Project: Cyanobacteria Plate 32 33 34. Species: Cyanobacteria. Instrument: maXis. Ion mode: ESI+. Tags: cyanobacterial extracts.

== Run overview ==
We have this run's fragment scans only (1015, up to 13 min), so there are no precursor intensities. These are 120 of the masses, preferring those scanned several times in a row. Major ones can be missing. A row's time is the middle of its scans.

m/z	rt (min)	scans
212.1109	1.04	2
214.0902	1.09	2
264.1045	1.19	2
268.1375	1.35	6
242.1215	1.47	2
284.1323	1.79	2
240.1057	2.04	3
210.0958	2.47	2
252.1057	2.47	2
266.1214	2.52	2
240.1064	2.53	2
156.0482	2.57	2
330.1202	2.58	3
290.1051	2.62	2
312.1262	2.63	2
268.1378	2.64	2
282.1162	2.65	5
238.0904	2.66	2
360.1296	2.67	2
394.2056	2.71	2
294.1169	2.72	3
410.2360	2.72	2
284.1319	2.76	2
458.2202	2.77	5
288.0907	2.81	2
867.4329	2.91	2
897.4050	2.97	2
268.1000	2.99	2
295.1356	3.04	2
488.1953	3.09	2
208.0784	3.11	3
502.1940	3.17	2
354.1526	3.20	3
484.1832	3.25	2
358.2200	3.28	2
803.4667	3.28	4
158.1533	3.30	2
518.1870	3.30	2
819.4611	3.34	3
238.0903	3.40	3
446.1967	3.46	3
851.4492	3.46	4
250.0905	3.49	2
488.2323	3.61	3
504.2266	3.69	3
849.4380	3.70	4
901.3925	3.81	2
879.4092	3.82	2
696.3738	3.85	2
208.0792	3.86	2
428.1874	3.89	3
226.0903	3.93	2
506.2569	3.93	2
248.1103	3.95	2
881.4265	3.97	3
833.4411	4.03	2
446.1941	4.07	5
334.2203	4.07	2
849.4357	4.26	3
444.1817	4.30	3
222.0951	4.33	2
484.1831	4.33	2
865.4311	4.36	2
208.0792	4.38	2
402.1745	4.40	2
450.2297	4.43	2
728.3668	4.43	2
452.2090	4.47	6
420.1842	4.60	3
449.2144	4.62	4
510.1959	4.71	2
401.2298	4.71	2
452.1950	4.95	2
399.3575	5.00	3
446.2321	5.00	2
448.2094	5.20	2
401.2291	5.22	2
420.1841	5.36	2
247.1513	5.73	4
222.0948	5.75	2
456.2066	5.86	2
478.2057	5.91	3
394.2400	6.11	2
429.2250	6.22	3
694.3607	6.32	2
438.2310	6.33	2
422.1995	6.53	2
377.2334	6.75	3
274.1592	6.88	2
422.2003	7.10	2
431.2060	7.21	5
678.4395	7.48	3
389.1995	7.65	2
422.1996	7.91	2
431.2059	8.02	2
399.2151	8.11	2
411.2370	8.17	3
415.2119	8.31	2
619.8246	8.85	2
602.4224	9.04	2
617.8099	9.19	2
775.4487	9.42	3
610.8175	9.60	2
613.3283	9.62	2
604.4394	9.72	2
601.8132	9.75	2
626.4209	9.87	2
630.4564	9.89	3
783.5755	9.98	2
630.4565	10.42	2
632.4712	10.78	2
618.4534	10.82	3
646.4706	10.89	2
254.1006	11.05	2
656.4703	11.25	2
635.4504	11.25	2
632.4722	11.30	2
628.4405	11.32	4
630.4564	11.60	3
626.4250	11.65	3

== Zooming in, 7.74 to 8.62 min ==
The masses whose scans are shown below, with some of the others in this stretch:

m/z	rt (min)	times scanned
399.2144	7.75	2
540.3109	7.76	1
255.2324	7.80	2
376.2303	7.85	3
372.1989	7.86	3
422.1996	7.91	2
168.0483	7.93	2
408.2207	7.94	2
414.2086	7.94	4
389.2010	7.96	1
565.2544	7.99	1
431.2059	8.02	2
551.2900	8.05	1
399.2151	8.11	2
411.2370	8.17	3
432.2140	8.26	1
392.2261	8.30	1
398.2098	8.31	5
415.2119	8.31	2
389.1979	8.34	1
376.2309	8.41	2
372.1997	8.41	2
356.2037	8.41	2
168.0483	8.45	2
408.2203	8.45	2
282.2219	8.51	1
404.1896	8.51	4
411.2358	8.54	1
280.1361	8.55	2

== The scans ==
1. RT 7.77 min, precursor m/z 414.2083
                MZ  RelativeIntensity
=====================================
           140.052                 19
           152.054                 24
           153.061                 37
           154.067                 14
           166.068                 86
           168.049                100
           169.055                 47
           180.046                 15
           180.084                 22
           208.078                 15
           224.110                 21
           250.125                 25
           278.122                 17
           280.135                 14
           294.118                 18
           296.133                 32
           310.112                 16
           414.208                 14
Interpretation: Ion formula probably C22H33NNaO3S+. Another ion of the same compound would help confirm this.
Peak formulas, by exact mass: 180.046: C7H11NNaOS+; 278.122: C15H20NO2S+; 294.118: C15H20NO3S+; 296.133: C15H22NO3S+; 414.208: C22H33NNaO3S+ precursor

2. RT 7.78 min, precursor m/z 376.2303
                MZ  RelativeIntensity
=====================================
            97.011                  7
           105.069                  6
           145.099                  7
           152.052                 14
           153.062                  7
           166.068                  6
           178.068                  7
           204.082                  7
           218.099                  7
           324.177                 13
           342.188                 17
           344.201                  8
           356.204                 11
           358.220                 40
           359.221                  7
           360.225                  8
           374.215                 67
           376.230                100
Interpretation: Ion formula probably C22H34NO2S+. May be an in-source fragment.

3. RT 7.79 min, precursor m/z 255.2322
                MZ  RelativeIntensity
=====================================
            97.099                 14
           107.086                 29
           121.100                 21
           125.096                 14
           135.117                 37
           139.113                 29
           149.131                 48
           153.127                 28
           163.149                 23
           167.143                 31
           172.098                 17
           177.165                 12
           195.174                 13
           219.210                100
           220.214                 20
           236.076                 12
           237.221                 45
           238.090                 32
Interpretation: Ion formula C16H31O2+; adduct and structure open.
Peak formulas, by exact mass: 107.086: C8H11+; 121.100: C9H13+; 125.096: C8H13O+; 135.117: C10H15+; 139.113: C9H15O+; 153.127: C10H17O+; 167.143: C11H19O+ (loss of C5H12O); 195.174: C13H23O+ (loss of C3H8O); 219.210: C16H27+ (loss of 2 H2O); 237.221: C16H29O+ (loss of H2O)

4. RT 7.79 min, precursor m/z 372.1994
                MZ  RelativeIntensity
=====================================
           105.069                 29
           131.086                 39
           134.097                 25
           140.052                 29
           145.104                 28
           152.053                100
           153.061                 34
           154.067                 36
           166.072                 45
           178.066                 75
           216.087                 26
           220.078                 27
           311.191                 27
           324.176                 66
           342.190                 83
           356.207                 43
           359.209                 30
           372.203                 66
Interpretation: Neutral losses: CH2O to 342.190. Small ions: 134.097 C9H12N+, 131.086 C10H11+, 105.069 C8H9+.

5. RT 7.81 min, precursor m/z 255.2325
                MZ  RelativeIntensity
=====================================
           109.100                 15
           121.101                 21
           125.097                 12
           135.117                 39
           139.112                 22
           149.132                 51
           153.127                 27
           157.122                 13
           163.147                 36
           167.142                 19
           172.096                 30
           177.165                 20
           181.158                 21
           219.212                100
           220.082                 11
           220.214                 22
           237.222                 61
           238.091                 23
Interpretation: Ion formula C16H31O2+; adduct and structure open.
Peak formulas, by exact mass: 109.100: C8H13+; 121.101: C9H13+; 125.097: C8H13O+; 135.117: C10H15+; 139.112: C9H15O+; 153.127: C10H17O+; 157.122: C9H17O2+ (loss of C7H14); 167.142: C11H19O+ (loss of C5H12O); 181.158: C12H21O+ (loss of C4H10O); 219.212: C16H27+ (loss of 2 H2O); 237.222: C16H29O+ (loss of H2O)

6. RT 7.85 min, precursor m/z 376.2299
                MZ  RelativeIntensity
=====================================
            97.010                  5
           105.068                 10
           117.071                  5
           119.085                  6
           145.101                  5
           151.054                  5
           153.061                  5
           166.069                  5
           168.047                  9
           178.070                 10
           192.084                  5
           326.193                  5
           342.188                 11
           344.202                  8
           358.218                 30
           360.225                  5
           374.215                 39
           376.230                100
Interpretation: Neutral losses: H2O to 358.218, CH4O to 344.202. Small ions: 145.101 C11H13+, 119.085 C9H11+. Ranked ion formulas (unconfirmed): C22H34NO2S+, score 0.34.

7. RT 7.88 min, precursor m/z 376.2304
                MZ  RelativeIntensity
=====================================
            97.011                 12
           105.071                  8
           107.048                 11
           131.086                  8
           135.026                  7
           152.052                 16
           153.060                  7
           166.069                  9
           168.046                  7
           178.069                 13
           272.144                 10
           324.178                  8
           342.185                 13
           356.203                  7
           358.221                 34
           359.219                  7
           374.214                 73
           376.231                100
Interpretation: Ion formula probably C22H34NO2S+.
Peak formulas, by exact mass: 97.011: C5H5S+; 105.071: C8H9+; 131.086: C10H11+; 135.026: C8H7S+; 324.178: C21H26NS+; 358.221: C22H32NOS+ (loss of H2O); 376.231: C22H34NO2S+ precursor

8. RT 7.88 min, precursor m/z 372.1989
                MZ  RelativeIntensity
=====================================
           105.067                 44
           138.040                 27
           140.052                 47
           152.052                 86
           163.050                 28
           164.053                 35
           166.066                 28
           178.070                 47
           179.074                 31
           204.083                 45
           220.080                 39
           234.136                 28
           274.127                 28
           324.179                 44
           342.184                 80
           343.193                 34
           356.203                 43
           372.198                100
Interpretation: No confident match or formula.

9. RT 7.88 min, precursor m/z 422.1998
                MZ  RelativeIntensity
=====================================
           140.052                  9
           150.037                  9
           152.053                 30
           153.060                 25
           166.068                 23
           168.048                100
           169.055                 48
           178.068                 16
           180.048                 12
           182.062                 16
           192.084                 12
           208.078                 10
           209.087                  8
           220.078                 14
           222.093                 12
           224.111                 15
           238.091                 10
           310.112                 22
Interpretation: Ranked ion formulas (unconfirmed): C22H32NO5S+, score 0.50.

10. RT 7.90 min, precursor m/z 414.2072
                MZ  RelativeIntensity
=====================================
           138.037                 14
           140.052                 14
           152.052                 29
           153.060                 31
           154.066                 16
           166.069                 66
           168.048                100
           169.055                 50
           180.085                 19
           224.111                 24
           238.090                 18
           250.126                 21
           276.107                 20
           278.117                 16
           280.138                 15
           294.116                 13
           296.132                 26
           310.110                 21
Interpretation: Ranked ion formulas (unconfirmed): C19H32N3O5S+, score 0.08.

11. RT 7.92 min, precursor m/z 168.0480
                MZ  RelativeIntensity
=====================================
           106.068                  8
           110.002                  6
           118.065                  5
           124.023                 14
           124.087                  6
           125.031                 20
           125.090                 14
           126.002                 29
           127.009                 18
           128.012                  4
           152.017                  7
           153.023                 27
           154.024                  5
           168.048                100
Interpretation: Ion formula probably C8H10NOS+. The call may need more than this one scan.

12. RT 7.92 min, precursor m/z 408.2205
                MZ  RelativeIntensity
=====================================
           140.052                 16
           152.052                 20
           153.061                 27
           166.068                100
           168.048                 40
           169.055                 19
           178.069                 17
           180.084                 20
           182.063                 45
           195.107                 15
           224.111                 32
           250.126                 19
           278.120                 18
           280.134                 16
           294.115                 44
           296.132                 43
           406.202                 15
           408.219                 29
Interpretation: Ranked ion formulas (unconfirmed): C22H34NO4S+, score 0.83. If right, neutral C22H33NO4S, [M+H]+. Under C22H34NO4S+: fragments: 296.132 C15H22NO3S+, 294.115 C15H20NO3S+, 278.120 C15H20NO2S+, 250.126 C14H20NOS+, 182.063 C9H12NOS+.

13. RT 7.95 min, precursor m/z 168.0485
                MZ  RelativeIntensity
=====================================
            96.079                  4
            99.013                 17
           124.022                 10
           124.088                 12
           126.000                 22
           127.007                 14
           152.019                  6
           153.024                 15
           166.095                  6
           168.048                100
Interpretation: Ion C8H10NOS+, likely [M+H]+ of C8H9NOS; structure open.
Peak formulas, by exact mass: 124.022: C6H6NS+ (loss of C2H4O); 126.000: C5H4NOS+ (loss of C3H6); 153.024: C7H7NOS+•
Chance of each structure for C8H9NOS [M+H]+: 2-(2-methylcyclopropyl)-1,3-thiazole-5-carbaldehyde, CC1CC1c1ncc(C=O)s1, p=17%; 2-(2-methylcyclopropyl)-1,3-thiazole-4-carbaldehyde, CC1CC1c1nc(C=O)cs1, p=4%; 2-(cyclopropylmethyl)-1,3-thiazole-5-carbaldehyde, O=Cc1cnc(CC2CC2)s1, p=3%; other, p=76%

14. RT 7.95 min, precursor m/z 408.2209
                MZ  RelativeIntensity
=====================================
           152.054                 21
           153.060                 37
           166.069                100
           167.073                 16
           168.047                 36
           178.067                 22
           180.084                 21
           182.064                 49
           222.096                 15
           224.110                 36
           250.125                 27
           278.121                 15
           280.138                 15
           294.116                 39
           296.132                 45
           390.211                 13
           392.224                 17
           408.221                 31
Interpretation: Neutral losses: H2O to 390.211. Ranked ion formulas (unconfirmed): C22H34NO4S+, score 0.74. If right, neutral C22H33NO4S, [M+H]+. Under C22H34NO4S+: assigned product ions: 390.211 C22H32NO3S+, 296.132 C15H22NO3S+, 294.116 C15H20NO3S+, 280.138 C15H22NO2S+, 278.121 C15H20NO2S+, 250.125 C14H20NOS+, 222.096 C12H16NOS+, 182.064 C9H12NOS+.

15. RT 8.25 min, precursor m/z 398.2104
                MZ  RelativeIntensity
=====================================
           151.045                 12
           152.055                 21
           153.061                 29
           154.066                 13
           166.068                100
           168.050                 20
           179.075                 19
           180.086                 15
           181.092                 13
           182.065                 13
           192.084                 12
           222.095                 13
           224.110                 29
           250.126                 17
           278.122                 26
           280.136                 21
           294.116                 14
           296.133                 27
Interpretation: No confident match or formula.

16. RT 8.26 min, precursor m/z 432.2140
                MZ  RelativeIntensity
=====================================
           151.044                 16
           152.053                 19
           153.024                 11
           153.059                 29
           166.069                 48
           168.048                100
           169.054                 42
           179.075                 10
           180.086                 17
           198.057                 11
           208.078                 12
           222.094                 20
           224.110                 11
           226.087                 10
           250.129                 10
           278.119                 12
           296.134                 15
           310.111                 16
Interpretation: No annotation.

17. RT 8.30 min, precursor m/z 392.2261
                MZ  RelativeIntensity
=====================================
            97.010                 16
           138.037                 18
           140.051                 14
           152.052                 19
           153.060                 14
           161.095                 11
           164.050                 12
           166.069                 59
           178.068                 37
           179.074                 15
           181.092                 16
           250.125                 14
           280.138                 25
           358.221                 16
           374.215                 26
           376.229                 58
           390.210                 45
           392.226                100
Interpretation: Ion formula probably C22H34NO3S+.
Peak formulas, by exact mass: 97.010: C5H5S+; 161.095: C11H13O+; 181.092: C10H15NS+•; 250.125: C14H20NOS+; 280.138: C15H22NO2S+; 374.215: C22H32NO2S+ (loss of H2O); 392.226: C22H34NO3S+ precursor

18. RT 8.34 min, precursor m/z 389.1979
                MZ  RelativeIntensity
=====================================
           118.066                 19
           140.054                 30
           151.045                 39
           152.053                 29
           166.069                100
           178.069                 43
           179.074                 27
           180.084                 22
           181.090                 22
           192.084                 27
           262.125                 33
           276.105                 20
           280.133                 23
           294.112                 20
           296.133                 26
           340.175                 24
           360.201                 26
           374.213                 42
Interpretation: Small ions: 118.066 C8H8N+.

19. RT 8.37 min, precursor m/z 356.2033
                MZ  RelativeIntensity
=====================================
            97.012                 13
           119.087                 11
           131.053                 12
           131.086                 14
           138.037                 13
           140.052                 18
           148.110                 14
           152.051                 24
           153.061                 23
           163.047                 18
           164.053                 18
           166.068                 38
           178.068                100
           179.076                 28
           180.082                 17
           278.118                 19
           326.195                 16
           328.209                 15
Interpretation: Neutral losses: CO to 328.209. Small ions: 131.086 C10H11+. Ranked ion formulas (unconfirmed): C22H30NOS+, score 0.17.

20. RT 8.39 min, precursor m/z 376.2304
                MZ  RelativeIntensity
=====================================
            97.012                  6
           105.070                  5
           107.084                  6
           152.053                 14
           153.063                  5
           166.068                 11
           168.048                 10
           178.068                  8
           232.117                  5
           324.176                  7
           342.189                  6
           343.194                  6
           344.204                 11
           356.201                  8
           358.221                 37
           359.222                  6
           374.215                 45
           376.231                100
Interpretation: Ion formula probably C22H34NO2S+.
Peak formulas, by exact mass: 97.012: C5H5S+; 105.070: C8H9+; 232.117: C14H18NS+; 342.189: C21H28NOS+; 344.204: C21H30NOS+ (loss of CH4O); 358.221: C22H32NOS+ (loss of H2O); 376.231: C22H34NO2S+ precursor

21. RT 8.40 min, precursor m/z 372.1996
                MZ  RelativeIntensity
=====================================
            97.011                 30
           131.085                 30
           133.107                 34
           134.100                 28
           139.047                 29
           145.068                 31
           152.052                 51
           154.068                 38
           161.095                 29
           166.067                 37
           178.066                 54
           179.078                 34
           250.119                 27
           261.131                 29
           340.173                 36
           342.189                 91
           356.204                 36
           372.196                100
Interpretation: Neutral losses: CH2O to 342.189, CH4O to 340.173. Small ions: 131.085 C10H11+.

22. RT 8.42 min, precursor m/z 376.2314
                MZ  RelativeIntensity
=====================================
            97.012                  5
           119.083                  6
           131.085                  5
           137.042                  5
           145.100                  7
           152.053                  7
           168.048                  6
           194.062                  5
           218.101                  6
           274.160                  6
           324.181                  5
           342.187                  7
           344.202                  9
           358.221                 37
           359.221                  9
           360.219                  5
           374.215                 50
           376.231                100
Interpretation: Neutral losses: H2O to 358.221. Small ions: 145.100 C11H13+. Ranked ion formulas (unconfirmed): C22H34NO2S+, score 0.46.

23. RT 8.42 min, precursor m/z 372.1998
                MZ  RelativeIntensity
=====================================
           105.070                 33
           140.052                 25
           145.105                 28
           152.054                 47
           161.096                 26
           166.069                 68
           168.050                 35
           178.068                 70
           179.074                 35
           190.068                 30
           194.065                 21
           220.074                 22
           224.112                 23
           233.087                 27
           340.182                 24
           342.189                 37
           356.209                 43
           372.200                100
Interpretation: Neutral losses: CH2O to 342.189. Small ions: 105.070 C8H9+.

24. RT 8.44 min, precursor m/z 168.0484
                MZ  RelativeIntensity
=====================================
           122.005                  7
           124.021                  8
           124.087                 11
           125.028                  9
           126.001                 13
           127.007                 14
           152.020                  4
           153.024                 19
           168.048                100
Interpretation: Ion C8H10NOS+, likely [M+H]+ of C8H9NOS; structure open.
Peak formulas, by exact mass: 122.005: C6H4NS+ (loss of C2H6O); 124.021: C6H6NS+ (loss of C2H4O); 125.028: C6H7NS+•; 126.001: C5H4NOS+ (loss of C3H6); 153.024: C7H7NOS+•
Chance of each structure for C8H9NOS [M+H]+: 2-(2-methylcyclopropyl)-1,3-thiazole-5-carbaldehyde, CC1CC1c1ncc(C=O)s1, p=17%; 2-(2-methylcyclopropyl)-1,3-thiazole-4-carbaldehyde, CC1CC1c1nc(C=O)cs1, p=4%; 2-(cyclopropylmethyl)-1,3-thiazole-5-carbaldehyde, O=Cc1cnc(CC2CC2)s1, p=3%; other, p=76%

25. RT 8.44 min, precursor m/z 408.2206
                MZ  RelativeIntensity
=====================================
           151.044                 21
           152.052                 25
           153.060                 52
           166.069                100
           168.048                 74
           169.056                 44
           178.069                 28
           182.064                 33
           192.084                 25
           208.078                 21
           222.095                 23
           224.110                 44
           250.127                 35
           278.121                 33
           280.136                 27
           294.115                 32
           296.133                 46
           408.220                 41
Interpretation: Ranked ion formulas (unconfirmed): C22H34NO4S+, score 0.83. If right, neutral C22H33NO4S, [M+H]+. Under C22H34NO4S+: assigned product ions: 296.133 C15H22NO3S+, 294.115 C15H20NO3S+, 280.136 C15H22NO2S+, 278.121 C15H20NO2S+, 250.127 C14H20NOS+, 222.095 C12H16NOS+, 192.084 C11H14NS+, 182.064 C9H12NOS+.

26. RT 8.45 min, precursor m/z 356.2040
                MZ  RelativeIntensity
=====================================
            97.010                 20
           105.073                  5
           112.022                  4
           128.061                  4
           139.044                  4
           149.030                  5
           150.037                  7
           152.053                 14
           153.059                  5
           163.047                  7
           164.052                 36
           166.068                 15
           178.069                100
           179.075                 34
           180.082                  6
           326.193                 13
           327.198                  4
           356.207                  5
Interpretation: Neutral losses: CH2O to 326.193. Ranked ion formulas (unconfirmed): C22H30NOS+, score 0.38.

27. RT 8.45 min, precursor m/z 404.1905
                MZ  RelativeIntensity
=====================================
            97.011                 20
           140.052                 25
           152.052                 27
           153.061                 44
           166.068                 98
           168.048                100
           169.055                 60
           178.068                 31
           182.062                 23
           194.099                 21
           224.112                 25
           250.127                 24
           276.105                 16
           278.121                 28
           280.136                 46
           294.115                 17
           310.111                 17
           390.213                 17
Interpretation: Ranked ion formulas (unconfirmed): C22H30NO4S+, score 0.16.

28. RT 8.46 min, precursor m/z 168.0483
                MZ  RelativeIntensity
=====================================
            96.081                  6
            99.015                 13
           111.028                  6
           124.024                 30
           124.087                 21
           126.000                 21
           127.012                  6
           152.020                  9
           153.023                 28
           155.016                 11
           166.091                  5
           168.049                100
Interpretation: Ion formula probably C8H10NOS+. The call may need more than this one scan.

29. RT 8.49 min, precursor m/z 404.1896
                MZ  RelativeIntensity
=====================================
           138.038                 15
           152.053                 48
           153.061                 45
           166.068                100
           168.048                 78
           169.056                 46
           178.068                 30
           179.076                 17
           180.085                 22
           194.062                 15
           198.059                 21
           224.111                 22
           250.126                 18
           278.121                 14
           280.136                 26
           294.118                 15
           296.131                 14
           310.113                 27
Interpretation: Ranked ion formulas (unconfirmed): C22H30NO4S+, score 0.55. If right, neutral C22H29NO4S, [M+H]+. Under C22H30NO4S+: fragment formulas: 296.131 C15H22NO3S+, 280.136 C15H22NO2S+, 278.121 C15H20NO2S+, 250.126 C14H20NOS+, 198.059 C9H12NO2S+, 194.062 C10H12NOS+.

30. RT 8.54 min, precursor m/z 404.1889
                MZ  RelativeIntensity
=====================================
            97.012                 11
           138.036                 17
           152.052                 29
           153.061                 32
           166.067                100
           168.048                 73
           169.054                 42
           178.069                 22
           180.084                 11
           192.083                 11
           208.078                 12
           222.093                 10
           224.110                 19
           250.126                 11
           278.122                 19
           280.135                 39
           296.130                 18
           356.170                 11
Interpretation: Ranked ion formulas (unconfirmed): C22H30NO4S+, score 0.68. If right, neutral C22H29NO4S, [M+H]+. Under C22H30NO4S+: peaks explained: 356.170 C21H26NO2S+, 296.130 C15H22NO3S+, 280.135 C15H22NO2S+, 278.122 C15H20NO2S+, 250.126 C14H20NOS+, 222.093 C12H16NOS+, 192.083 C11H14NS+.

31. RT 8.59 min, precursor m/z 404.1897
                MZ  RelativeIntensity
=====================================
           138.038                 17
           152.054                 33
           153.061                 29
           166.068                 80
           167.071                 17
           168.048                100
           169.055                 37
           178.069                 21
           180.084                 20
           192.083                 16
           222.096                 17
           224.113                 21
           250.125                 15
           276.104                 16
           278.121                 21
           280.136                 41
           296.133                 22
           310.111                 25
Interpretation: Ranked ion formulas (unconfirmed): C22H30NO4S+, score 0.68. If right, neutral C22H29NO4S, [M+H]+. Under C22H30NO4S+: fragment formulas: 310.111 C15H20NO4S+, 296.133 C15H22NO3S+, 280.136 C15H22NO2S+, 278.121 C15H20NO2S+, 276.104 C15H18NO2S+, 250.125 C14H20NOS+, 222.096 C12H16NOS+, 192.083 C11H14NS+.

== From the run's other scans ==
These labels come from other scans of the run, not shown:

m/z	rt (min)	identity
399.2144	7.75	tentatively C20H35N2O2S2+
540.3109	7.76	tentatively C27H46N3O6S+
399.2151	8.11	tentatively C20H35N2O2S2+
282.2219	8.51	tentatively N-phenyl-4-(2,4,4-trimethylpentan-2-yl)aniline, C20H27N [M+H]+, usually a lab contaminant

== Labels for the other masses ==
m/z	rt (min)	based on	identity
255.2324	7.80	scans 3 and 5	C16H31O2+
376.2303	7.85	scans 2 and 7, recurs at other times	tentatively C22H34NO2S+ (perhaps background, or a peak's tail)
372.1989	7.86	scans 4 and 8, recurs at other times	unassigned (perhaps background, or a peak's tail)
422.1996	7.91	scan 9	unassigned
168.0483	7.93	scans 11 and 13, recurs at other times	probably C8H9NOS [M+H]+ (perhaps background, or a peak's tail)
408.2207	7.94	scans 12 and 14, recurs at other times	unassigned (perhaps background, or a peak's tail)
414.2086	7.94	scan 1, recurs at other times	tentatively C22H33NNaO3S+ (perhaps background, or a peak's tail)
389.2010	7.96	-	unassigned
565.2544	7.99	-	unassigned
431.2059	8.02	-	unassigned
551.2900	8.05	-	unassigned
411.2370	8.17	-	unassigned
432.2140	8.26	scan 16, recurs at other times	unassigned (perhaps background, or a peak's tail)
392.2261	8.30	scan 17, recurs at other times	tentatively C22H34NO3S+ (perhaps background, or a peak's tail)
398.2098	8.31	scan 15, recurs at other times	unassigned (perhaps background, or a peak's tail)
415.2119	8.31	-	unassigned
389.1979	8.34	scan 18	unassigned
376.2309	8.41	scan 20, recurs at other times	tentatively C22H34NO2S+ (perhaps background, or a peak's tail)
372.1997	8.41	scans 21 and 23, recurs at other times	unassigned (perhaps background, or a peak's tail)
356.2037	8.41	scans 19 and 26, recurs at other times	unassigned (perhaps background, or a peak's tail)
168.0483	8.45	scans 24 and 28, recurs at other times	probably C8H9NOS [M+H]+ (perhaps background, or a peak's tail)
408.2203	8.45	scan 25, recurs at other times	unassigned (perhaps background, or a peak's tail)
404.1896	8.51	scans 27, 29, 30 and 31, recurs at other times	unassigned (perhaps background, or a peak's tail)
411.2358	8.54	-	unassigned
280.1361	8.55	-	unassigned